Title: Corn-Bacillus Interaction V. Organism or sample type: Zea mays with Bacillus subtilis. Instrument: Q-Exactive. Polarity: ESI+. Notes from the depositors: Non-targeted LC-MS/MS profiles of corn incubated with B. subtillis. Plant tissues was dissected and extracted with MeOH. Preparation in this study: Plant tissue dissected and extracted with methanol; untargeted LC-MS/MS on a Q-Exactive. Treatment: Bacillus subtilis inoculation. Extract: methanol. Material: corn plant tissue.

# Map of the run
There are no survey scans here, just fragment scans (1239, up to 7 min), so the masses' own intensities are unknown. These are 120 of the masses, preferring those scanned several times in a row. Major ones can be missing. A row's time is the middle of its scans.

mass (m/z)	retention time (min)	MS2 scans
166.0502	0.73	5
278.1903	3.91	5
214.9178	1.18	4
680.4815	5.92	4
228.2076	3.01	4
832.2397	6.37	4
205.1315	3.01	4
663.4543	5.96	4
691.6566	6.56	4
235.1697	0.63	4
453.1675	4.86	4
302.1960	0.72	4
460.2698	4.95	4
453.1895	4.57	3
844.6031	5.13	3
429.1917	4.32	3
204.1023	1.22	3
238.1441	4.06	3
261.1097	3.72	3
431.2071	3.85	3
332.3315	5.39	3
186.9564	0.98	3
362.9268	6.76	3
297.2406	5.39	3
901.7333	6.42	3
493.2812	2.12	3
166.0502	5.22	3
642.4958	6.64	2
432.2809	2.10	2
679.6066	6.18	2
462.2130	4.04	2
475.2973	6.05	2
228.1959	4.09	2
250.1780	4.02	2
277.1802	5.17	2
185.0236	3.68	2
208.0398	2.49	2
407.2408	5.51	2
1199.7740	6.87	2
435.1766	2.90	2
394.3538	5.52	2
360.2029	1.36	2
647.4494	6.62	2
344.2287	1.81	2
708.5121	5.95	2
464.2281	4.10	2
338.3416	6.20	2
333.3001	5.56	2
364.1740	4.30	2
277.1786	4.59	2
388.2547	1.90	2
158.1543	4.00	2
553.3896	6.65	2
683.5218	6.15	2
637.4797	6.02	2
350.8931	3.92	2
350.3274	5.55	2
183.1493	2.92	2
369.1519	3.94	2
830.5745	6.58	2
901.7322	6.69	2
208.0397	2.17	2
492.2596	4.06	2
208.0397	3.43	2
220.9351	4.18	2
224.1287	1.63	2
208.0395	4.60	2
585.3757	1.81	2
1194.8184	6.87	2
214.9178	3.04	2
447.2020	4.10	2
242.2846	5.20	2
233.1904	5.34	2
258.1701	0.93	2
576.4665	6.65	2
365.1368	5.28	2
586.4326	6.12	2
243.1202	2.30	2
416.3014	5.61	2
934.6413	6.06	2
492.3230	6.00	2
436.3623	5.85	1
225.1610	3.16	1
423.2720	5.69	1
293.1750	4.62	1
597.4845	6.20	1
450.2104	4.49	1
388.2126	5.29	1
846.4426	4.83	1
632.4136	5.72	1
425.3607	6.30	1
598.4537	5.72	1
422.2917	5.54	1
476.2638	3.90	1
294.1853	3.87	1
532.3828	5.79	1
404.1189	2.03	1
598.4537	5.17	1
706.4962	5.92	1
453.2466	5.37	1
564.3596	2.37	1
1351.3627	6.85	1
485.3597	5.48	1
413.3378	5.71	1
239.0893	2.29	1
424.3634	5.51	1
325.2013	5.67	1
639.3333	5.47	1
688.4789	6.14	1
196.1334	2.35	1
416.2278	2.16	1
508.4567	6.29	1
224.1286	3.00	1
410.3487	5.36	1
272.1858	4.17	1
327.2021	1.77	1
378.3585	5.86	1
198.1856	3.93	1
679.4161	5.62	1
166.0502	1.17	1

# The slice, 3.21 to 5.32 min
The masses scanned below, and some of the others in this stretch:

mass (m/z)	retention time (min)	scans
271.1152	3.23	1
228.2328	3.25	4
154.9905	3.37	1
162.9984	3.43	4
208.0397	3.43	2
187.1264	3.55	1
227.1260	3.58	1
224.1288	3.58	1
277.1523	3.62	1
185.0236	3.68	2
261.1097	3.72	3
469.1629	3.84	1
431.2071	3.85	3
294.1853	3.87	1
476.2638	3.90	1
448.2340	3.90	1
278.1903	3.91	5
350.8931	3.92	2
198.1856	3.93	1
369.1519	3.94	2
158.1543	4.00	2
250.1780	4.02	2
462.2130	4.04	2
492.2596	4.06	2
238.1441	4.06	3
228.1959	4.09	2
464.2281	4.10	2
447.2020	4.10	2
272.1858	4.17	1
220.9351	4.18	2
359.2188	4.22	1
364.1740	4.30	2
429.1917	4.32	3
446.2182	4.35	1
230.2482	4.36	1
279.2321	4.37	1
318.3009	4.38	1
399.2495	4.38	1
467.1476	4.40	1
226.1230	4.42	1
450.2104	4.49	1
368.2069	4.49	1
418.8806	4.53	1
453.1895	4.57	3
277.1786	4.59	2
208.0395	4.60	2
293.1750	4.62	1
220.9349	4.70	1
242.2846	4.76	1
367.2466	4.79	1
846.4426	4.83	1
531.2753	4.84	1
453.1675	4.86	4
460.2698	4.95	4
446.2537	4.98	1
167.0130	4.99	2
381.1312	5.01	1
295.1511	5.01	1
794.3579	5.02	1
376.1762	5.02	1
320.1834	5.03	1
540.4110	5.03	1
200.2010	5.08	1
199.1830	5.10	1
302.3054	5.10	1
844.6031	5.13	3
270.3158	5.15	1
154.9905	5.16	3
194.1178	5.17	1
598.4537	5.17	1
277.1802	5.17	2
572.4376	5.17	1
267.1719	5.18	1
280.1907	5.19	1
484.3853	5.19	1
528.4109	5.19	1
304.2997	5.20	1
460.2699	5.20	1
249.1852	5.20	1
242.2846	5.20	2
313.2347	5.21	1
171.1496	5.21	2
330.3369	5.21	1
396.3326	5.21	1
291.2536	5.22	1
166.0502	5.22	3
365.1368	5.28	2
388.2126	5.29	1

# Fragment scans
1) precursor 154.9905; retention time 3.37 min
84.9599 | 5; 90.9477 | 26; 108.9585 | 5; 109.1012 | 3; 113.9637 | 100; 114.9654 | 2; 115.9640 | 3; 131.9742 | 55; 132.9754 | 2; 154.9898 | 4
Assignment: Reads as inorganic or metal-containing ion. Confidence 0.80.

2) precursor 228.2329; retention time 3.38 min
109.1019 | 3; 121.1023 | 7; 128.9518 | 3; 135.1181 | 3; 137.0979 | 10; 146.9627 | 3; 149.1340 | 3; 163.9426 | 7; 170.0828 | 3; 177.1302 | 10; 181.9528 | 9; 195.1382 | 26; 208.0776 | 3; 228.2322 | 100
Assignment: Ion formula probably C14H30NO+. A better scan would help confirm this.

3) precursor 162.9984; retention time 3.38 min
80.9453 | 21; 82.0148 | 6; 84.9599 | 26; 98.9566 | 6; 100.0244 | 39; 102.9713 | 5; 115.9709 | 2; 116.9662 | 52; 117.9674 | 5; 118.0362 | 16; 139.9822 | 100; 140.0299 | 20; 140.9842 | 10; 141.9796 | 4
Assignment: Reads as inorganic or metal-containing ion. Confidence 0.80.

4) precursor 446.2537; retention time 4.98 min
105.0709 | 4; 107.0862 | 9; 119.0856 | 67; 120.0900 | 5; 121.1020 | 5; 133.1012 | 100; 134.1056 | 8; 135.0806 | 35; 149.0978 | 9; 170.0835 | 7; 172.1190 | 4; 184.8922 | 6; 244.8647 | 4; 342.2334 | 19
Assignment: Likely formula C25H32O6 ([M+NH4]+, ion C25H36NO6+). Confidence 0.78.
Structure candidates for C25H32O6 [M+NH4]+, most likely first: Cc1ccc(C2OC3COC(c4ccc(C(C)C)cc4)OC3C(C(O)CO)O2)cc1C 12% | Cc1ccc(C2OCC3OC(c4ccc(C(C)C)cc4)OC(C(O)CO)C3O2)cc1C 4% | not listed 84%
Peaks: 135.0806 C9H11O+ | 133.1012 C10H13+ | 121.1020 C9H13+ | 119.0856 C9H11+ | 107.0862 C8H11+ | 105.0709 C8H9+

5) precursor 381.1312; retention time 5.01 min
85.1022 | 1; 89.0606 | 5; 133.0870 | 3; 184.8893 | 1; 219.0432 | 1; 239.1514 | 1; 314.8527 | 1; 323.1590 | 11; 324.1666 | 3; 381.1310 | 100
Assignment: Ion formula probably C20H22NaO6+. A better scan would help confirm this.

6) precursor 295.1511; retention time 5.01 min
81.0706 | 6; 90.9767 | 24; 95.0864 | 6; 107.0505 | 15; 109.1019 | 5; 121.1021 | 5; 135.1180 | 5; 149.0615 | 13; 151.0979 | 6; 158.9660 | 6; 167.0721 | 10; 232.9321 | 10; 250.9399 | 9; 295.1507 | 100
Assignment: Ion formula probably C14H24NaO5+. Another ion of the same compound would help confirm this.

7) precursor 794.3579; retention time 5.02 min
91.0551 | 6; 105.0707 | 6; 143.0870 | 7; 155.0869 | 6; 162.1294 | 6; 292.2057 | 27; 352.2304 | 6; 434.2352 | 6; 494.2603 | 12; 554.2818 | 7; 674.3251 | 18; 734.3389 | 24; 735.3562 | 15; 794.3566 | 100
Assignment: Precursor loses C2H4O2 to 734.3389. Small ions: 105.0707 C8H9+, 91.0551 C7H7+.

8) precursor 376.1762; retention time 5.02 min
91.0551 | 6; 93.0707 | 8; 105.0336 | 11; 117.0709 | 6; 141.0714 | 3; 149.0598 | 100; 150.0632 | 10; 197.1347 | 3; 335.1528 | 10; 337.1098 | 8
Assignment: Likely Triethylene glycol dibenzoate, O=C(OCCOCCOCCOC(=O)c1ccccc1)c1ccccc1 (C20H22O6, [M+NH4]+). Confidence 0.78. Class: Benzene and substituted derivatives.
Structure candidates for C20H22O6 [M+NH4]+, most likely first: Triethylene glycol dibenzoate, O=C(OCCOCCOCCOC(=O)c1ccccc1)c1ccccc1 78% | not listed 22%
Peaks: 149.0598 C9H9O2+ | 117.0709 C9H9+ | 105.0336 C7H5O+ benzoyl | 93.0707 C7H9+ | 91.0551 C7H7+

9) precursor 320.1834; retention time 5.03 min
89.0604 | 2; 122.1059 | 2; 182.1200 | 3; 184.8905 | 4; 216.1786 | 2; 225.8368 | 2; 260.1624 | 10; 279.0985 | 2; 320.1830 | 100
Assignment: Likely formula C16H27NO4 ([M+Na]+, ion C16H27NNaO4+). Confidence 0.74.
Structure candidates for C16H27NO4 [M+Na]+, most likely first: 3-oxo-C12 homoserine lactone, CCCCCCCCCC(=O)CC(=O)NC1CCOC1=O 18% | CCCCCC(=O)OC1CC2CC(OC(C)=O)C(C1)N2C 5% | not listed 77%
Peaks: 320.1830 C16H27NNaO4+ (precursor) | 260.1624 C14H23NNaO2+

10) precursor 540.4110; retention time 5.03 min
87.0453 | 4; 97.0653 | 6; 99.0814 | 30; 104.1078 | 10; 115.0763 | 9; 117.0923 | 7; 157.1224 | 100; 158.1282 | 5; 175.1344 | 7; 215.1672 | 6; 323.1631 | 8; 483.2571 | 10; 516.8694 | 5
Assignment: Small ions: 157.1224 C9H17O2+, 104.1078 C5H14NO+, 97.0653 C6H9O+.

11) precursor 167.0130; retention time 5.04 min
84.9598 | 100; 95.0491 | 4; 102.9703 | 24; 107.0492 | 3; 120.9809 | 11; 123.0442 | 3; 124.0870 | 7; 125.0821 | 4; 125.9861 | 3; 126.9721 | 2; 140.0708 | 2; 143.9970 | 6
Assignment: Reads as inorganic or metal-containing ion. Confidence 0.80.

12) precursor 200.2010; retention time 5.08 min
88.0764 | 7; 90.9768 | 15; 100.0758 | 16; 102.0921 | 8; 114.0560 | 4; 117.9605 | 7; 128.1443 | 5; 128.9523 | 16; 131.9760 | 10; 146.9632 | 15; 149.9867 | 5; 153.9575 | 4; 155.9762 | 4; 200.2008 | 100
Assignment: Likely formula C12H25NO ([M+H]+, ion C12H26NO+).

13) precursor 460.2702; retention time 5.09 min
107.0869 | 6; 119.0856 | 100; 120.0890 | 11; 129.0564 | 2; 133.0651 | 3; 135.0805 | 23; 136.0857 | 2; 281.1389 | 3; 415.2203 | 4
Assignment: Likely formula C26H34O6 ([M+NH4]+, ion C26H38NO6+). A better scan would help confirm this. Confidence 0.76.
Peaks: 135.0805 C9H11O+ | 119.0856 C9H11+

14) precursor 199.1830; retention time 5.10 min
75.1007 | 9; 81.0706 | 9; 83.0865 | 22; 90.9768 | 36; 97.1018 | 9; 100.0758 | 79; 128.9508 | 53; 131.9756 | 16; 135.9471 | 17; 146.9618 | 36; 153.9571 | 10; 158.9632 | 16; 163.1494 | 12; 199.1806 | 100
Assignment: Small ions: 97.1018 C7H13+, 81.0706 C6H9+.

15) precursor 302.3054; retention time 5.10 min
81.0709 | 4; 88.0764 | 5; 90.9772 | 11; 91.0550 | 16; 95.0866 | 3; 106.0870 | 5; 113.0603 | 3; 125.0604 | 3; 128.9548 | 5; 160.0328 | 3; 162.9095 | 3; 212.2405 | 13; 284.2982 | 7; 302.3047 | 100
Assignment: The ion is C18H40NO2+. A better scan would help confirm this.

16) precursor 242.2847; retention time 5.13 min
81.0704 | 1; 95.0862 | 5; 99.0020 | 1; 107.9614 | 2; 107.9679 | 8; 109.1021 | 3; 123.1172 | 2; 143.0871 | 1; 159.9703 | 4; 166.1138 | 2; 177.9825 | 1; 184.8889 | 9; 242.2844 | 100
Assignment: Ion formula probably C16H36N+. A better scan would help confirm this.

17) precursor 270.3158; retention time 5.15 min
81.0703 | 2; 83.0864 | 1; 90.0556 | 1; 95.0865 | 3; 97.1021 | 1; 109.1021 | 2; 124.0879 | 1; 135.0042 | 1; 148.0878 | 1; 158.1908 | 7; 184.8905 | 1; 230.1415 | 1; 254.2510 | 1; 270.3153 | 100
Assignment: The ion is C18H40N+.

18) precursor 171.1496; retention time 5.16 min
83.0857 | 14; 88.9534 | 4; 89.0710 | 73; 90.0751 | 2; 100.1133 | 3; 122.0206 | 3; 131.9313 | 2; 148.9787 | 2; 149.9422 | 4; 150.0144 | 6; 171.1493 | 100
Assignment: Likely formula C9H18N2O ([M+H]+, ion C9H19N2O+). A better scan would help confirm this. Confidence 0.87.
Structure candidates for C9H18N2O [M+H]+, most likely first: 1-Cyclohexyl-3-ethylurea, CCNC(=O)NC1CCCCC1 11% | not listed 89%
Peaks: 171.1493 C9H19N2O+ (precursor) | 89.0710 C3H9N2O+ | 83.0857 C6H11+

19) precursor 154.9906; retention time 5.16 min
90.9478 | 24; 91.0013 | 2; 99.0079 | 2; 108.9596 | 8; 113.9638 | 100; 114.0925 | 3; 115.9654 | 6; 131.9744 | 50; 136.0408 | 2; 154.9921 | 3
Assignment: Reads as inorganic or metal-containing ion. Confidence 0.80.

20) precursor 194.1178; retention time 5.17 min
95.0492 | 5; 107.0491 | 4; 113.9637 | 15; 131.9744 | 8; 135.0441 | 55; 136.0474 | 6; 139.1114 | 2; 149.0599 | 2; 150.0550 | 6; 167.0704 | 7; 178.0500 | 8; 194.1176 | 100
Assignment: Likely formula C11H15NO2 ([M+H]+, ion C11H16NO2+). Confidence 0.72.
Peaks: 194.1176 C11H16NO2+ (precursor) | 150.0550 C8H8NO2+ | 135.0441 C8H7O2+ | 107.0491 C7H7O+ | 95.0492 C6H7O+

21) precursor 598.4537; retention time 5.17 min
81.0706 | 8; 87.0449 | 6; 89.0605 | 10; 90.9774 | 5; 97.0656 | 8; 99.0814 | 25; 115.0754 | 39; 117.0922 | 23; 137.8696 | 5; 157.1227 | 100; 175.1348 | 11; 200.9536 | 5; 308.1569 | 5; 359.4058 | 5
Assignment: Likely formula C30H60O10 ([M+NH4]+, ion C30H64NO10+). Confidence 0.89.
Structure candidates for C30H60O10 [M+NH4]+, most likely first: C=CCOCC(C)OCC(C)OCC(C)OCC(C)OCC(C)OCC(C)OCC(C)OCC(C)OCC(C)O (in silico) 16% | C=CCOC(C)COC(C)COC(C)COC(C)COC(C)COC(C)COC(C)COC(C)COC(C)CO (in silico) 4% | 1,5,9,13,17,21,25,29,33,37-decaoxacyclotetracontane, C1COCCCOCCCOCCCOCCCOCCCOCCCOCCCOCCCOCCCOC1 3% | not listed 77%
Peaks: 175.1348 C12H17N+• | 157.1227 C9H17O2+ | 115.0754 C6H11O2+ | 99.0814 C6H11O+ | 97.0656 C6H9O+ | 89.0605 C4H9O2+ | 87.0449 C4H7O2+ | 81.0706 C6H9+

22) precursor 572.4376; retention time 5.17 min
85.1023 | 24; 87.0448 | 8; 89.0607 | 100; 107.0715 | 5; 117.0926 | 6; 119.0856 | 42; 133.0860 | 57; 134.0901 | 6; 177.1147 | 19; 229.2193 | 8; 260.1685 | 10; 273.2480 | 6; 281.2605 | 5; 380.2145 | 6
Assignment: Likely formula C28H58O10 ([M+NH4]+, ion C28H62NO10+). Confidence 0.91. Class: Organooxygen compounds. A better scan would help confirm this.
Structure candidates for C28H58O10 [M+NH4]+, most likely first: CCCCCCCCCCOCCOCCOCCOCCOCCOCCOCCOCCOCCO 43% | not listed 57%
Peaks: 177.1147 C11H15NO+• | 133.0860 C6H13O3+ | 119.0856 C9H11+ | 89.0607 C4H9O2+ | 87.0448 C4H7O2+

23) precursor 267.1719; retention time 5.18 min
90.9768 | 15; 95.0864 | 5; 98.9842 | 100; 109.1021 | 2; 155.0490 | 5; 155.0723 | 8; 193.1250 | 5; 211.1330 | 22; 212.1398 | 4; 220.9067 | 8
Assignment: Ion formula probably C12H28O4P+. This spectrum alone may not be enough to confirm it. Confidence 0.66.
Structure candidates for C12H27O4P [M+H]+, most likely first: Tributyl phosphate, CCCCOP(=O)(OCCCC)OCCCC 49% | Triisobutyl phosphate, CC(C)COP(=O)(OCC(C)C)OCC(C)C 4% | not listed 47%
Peaks: 98.9842 H4O4P+ | 95.0864 C7H11+

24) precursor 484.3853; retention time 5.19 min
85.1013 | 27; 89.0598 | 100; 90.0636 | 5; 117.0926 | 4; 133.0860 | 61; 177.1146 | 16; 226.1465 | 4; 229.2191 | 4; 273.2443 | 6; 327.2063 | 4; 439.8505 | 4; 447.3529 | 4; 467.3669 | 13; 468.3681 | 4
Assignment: Tentatively CCCCCCCCCCOCCOCCOCCOCCOCCOCCOCCO or a related isomer (C24H50O8, [M+NH4]+). Confidence 0.64.
Peaks: 177.1146 C11H15NO+• | 133.0860 C6H13O3+ | 89.0598 C4H9O2+ | 85.1013 C6H13+

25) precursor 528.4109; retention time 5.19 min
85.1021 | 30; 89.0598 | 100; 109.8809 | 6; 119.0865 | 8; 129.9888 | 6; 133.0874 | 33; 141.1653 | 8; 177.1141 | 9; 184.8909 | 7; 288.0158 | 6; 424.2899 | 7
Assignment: Small ions: 89.0598 C4H9O2+, 85.1021 C6H13+.

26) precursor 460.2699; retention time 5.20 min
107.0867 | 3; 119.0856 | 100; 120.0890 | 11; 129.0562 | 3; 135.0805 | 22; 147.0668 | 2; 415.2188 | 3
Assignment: Likely formula C26H34O6 ([M+NH4]+, ion C26H38NO6+). A better scan would help confirm this. Confidence 0.76.
Peaks: 135.0805 C9H11O+ | 119.0856 C9H11+

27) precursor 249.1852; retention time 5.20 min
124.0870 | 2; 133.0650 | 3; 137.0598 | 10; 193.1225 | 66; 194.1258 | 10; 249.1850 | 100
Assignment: Likely 3',5'-Bis(tert-butyl)-4'-hydroxyacetophenone, CC(=O)c1cc(C(C)(C)C)c(O)c(C(C)(C)C)c1 (C16H24O2, [M+H]+). Confidence 0.86.
Structure candidates for C16H24O2 [M+H]+, most likely first: 3',5'-Bis(tert-butyl)-4'-hydroxyacetophenone, CC(=O)c1cc(C(C)(C)C)c(O)c(C(C)(C)C)c1 86% | 1-(3,5-dibutyl-4-hydroxyphenyl)ethanone, CCCCc1cc(C(C)=O)cc(CCCC)c1O 4% | not listed 10%
Peaks: 249.1850 C16H25O2+ (precursor) | 193.1225 C12H17O2+ | 137.0598 C8H9O2+ | 133.0650 C9H9O+

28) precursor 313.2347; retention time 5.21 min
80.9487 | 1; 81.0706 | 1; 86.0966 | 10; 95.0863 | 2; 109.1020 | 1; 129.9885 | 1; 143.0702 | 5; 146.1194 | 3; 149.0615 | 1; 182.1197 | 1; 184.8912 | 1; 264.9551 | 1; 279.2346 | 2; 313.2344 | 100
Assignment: Small ions: 109.1020 C8H13+, 95.0863 C7H11+, 86.0966 C5H12N+, 81.0706 C6H9+.

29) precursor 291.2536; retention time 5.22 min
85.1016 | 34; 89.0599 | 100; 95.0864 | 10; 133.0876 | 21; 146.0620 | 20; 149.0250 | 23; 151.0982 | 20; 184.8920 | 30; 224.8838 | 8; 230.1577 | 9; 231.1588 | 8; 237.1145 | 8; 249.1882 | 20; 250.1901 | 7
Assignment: Tentatively 2-[2-(2-decoxyethoxy)ethoxy]ethanol, CCCCCCCCCCOCCOCCOCCO or a related isomer (C16H34O4, [M+H]+). Confidence 0.65. Class: Organooxygen compounds.
Peaks: 95.0864 C7H11+ | 85.1016 C6H13+

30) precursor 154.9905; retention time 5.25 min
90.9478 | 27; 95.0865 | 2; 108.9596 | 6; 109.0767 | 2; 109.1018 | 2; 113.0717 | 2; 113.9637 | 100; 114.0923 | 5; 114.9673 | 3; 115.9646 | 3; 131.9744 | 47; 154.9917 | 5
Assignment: Reads as inorganic or metal-containing ion. Confidence 0.80.

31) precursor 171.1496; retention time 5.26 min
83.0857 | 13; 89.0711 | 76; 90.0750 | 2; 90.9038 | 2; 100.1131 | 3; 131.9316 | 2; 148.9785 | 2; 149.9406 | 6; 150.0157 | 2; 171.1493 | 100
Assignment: Likely formula C9H18N2O ([M+H]+, ion C9H19N2O+). Confidence 0.89.
Structure candidates for C9H18N2O [M+H]+, most likely first: 1-Cyclohexyl-3-ethylurea, CCNC(=O)NC1CCCCC1 12% | not listed 88%
Peaks: 171.1493 C9H19N2O+ (precursor) | 100.1131 C6H14N+ | 89.0711 C3H9N2O+ | 83.0857 C6H11+

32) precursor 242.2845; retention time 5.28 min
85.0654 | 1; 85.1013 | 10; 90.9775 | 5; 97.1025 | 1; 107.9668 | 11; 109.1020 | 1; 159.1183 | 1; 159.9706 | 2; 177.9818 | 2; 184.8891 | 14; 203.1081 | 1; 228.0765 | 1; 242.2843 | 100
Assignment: Ion formula probably C16H36N+.

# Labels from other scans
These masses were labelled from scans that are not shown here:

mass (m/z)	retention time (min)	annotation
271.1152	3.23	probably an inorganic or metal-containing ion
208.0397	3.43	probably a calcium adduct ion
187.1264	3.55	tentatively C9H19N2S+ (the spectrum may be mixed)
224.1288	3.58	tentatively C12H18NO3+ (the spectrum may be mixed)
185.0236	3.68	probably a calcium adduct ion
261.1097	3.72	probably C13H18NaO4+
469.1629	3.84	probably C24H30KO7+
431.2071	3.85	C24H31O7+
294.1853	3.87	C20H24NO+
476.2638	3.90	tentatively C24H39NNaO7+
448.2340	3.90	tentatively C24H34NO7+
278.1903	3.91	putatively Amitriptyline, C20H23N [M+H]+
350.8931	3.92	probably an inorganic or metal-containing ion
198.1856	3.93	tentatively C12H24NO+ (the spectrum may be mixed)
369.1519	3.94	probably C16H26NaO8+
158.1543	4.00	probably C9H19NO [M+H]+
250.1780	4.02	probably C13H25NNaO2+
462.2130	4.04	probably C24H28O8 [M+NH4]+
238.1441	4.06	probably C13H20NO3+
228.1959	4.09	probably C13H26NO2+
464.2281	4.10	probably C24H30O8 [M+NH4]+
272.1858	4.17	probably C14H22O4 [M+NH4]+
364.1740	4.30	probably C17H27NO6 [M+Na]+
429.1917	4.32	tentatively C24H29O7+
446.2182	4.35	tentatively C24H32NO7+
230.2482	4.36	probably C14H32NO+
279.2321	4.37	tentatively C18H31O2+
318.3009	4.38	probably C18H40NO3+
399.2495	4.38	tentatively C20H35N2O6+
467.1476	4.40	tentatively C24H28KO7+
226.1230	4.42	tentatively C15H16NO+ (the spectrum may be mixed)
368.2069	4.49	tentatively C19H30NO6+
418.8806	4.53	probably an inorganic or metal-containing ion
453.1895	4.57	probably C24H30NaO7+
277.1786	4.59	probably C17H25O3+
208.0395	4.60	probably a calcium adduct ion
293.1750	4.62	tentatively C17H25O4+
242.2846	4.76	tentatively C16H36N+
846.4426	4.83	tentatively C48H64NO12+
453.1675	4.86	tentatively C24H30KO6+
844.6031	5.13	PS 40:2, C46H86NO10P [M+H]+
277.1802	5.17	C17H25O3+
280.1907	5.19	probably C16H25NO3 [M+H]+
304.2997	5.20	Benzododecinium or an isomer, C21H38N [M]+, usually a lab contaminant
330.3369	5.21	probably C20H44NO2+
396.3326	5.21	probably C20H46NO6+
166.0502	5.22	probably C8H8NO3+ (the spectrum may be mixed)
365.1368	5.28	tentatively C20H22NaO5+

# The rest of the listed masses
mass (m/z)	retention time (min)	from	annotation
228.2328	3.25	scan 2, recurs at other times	tentatively C14H30NO+ (perhaps background, or a peak's tail)
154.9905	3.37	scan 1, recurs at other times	probably an inorganic or metal-containing ion (perhaps background, or a peak's tail)
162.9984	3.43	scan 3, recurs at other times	probably an inorganic or metal-containing ion (perhaps background, or a peak's tail)
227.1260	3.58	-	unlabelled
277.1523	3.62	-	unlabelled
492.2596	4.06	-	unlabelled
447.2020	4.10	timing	probably [M+H]+ of the molecule that gives 464.2281 (C24H30O8)
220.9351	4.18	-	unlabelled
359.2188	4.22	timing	probably [M+NH4]+ of the molecule that gives 364.1740 (C17H27NO6)
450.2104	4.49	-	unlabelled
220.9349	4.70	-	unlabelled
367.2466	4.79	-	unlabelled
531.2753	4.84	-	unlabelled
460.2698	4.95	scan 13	probably C26H34O6 [M+NH4]+
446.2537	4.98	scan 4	probably C25H32O6 [M+NH4]+
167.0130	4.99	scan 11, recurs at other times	probably an inorganic or metal-containing ion (perhaps background, or a peak's tail)
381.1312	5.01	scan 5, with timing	probably [M+Na]+ of the molecule that gives 376.1762 (likely Triethylene glycol dibenzoate), usually a lab contaminant
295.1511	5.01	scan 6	tentatively C14H24NaO5+
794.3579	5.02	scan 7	unlabelled
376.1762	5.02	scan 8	likely Triethylene glycol dibenzoate, C20H22O6 [M+NH4]+, usually a lab contaminant
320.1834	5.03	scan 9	probably C16H27NO4 [M+Na]+
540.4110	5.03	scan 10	unlabelled
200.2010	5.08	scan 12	probably C12H25NO [M+H]+
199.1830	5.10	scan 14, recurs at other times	unlabelled (perhaps background, or a peak's tail)
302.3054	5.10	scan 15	probably C18H40NO2+
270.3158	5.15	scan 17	probably C18H40N+
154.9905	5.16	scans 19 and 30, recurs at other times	probably an inorganic or metal-containing ion (perhaps background, or a peak's tail)
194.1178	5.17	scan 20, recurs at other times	probably C11H15NO2 [M+H]+ (perhaps background, or a peak's tail)
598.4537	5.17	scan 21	probably C30H60O10 [M+NH4]+
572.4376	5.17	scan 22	probably C28H58O10 [M+NH4]+
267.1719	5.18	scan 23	tentatively C12H28O4P+
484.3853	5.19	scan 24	tentatively CCCCCCCCCCOCCOCCOCCOCCOCCOCCOCCO or an isomer, C24H50O8 [M+NH4]+, usually a lab contaminant
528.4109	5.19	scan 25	unlabelled
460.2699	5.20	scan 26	probably C26H34O6 [M+NH4]+
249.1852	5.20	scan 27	likely 3',5'-Bis(tert-butyl)-4'-hydroxyacetophenone, C16H24O2 [M+H]+, usually a lab contaminant
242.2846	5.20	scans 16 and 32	tentatively C16H36N+
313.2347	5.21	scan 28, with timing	probably [M+Na]+ of the molecule that gives 291.2536 (tentatively 2-[2-(2-decoxyethoxy)ethoxy]ethanol or an isomer), usually a lab contaminant
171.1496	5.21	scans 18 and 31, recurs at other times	probably C9H18N2O [M+H]+ (perhaps background, or a peak's tail)
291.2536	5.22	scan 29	tentatively 2-[2-(2-decoxyethoxy)ethoxy]ethanol or an isomer, C16H34O4 [M+H]+, usually a lab contaminant
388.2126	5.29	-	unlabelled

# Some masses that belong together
- At 4.10 min, 2 masses probably come from one molecule, C24H30O8: 464.2281 [M+NH4]+ and 447.2020 [M+H]+.
- At 4.30 min, 2 masses probably come from one molecule, C17H27NO6: 364.1740 [M+Na]+ and 359.2188 [M+NH4]+.
- At 5.02 min, 2 masses probably come from one molecule, likely Triethylene glycol dibenzoate (C20H22O6), usually a lab contaminant: 376.1762 [M+NH4]+ and 381.1312 [M+Na]+.
- At 5.22 min, 2 masses probably come from one molecule, tentatively 2-[2-(2-decoxyethoxy)ethoxy]ethanol or an isomer (C16H34O4), usually a lab contaminant: 291.2536 [M+H]+ and 313.2347 [M+Na]+.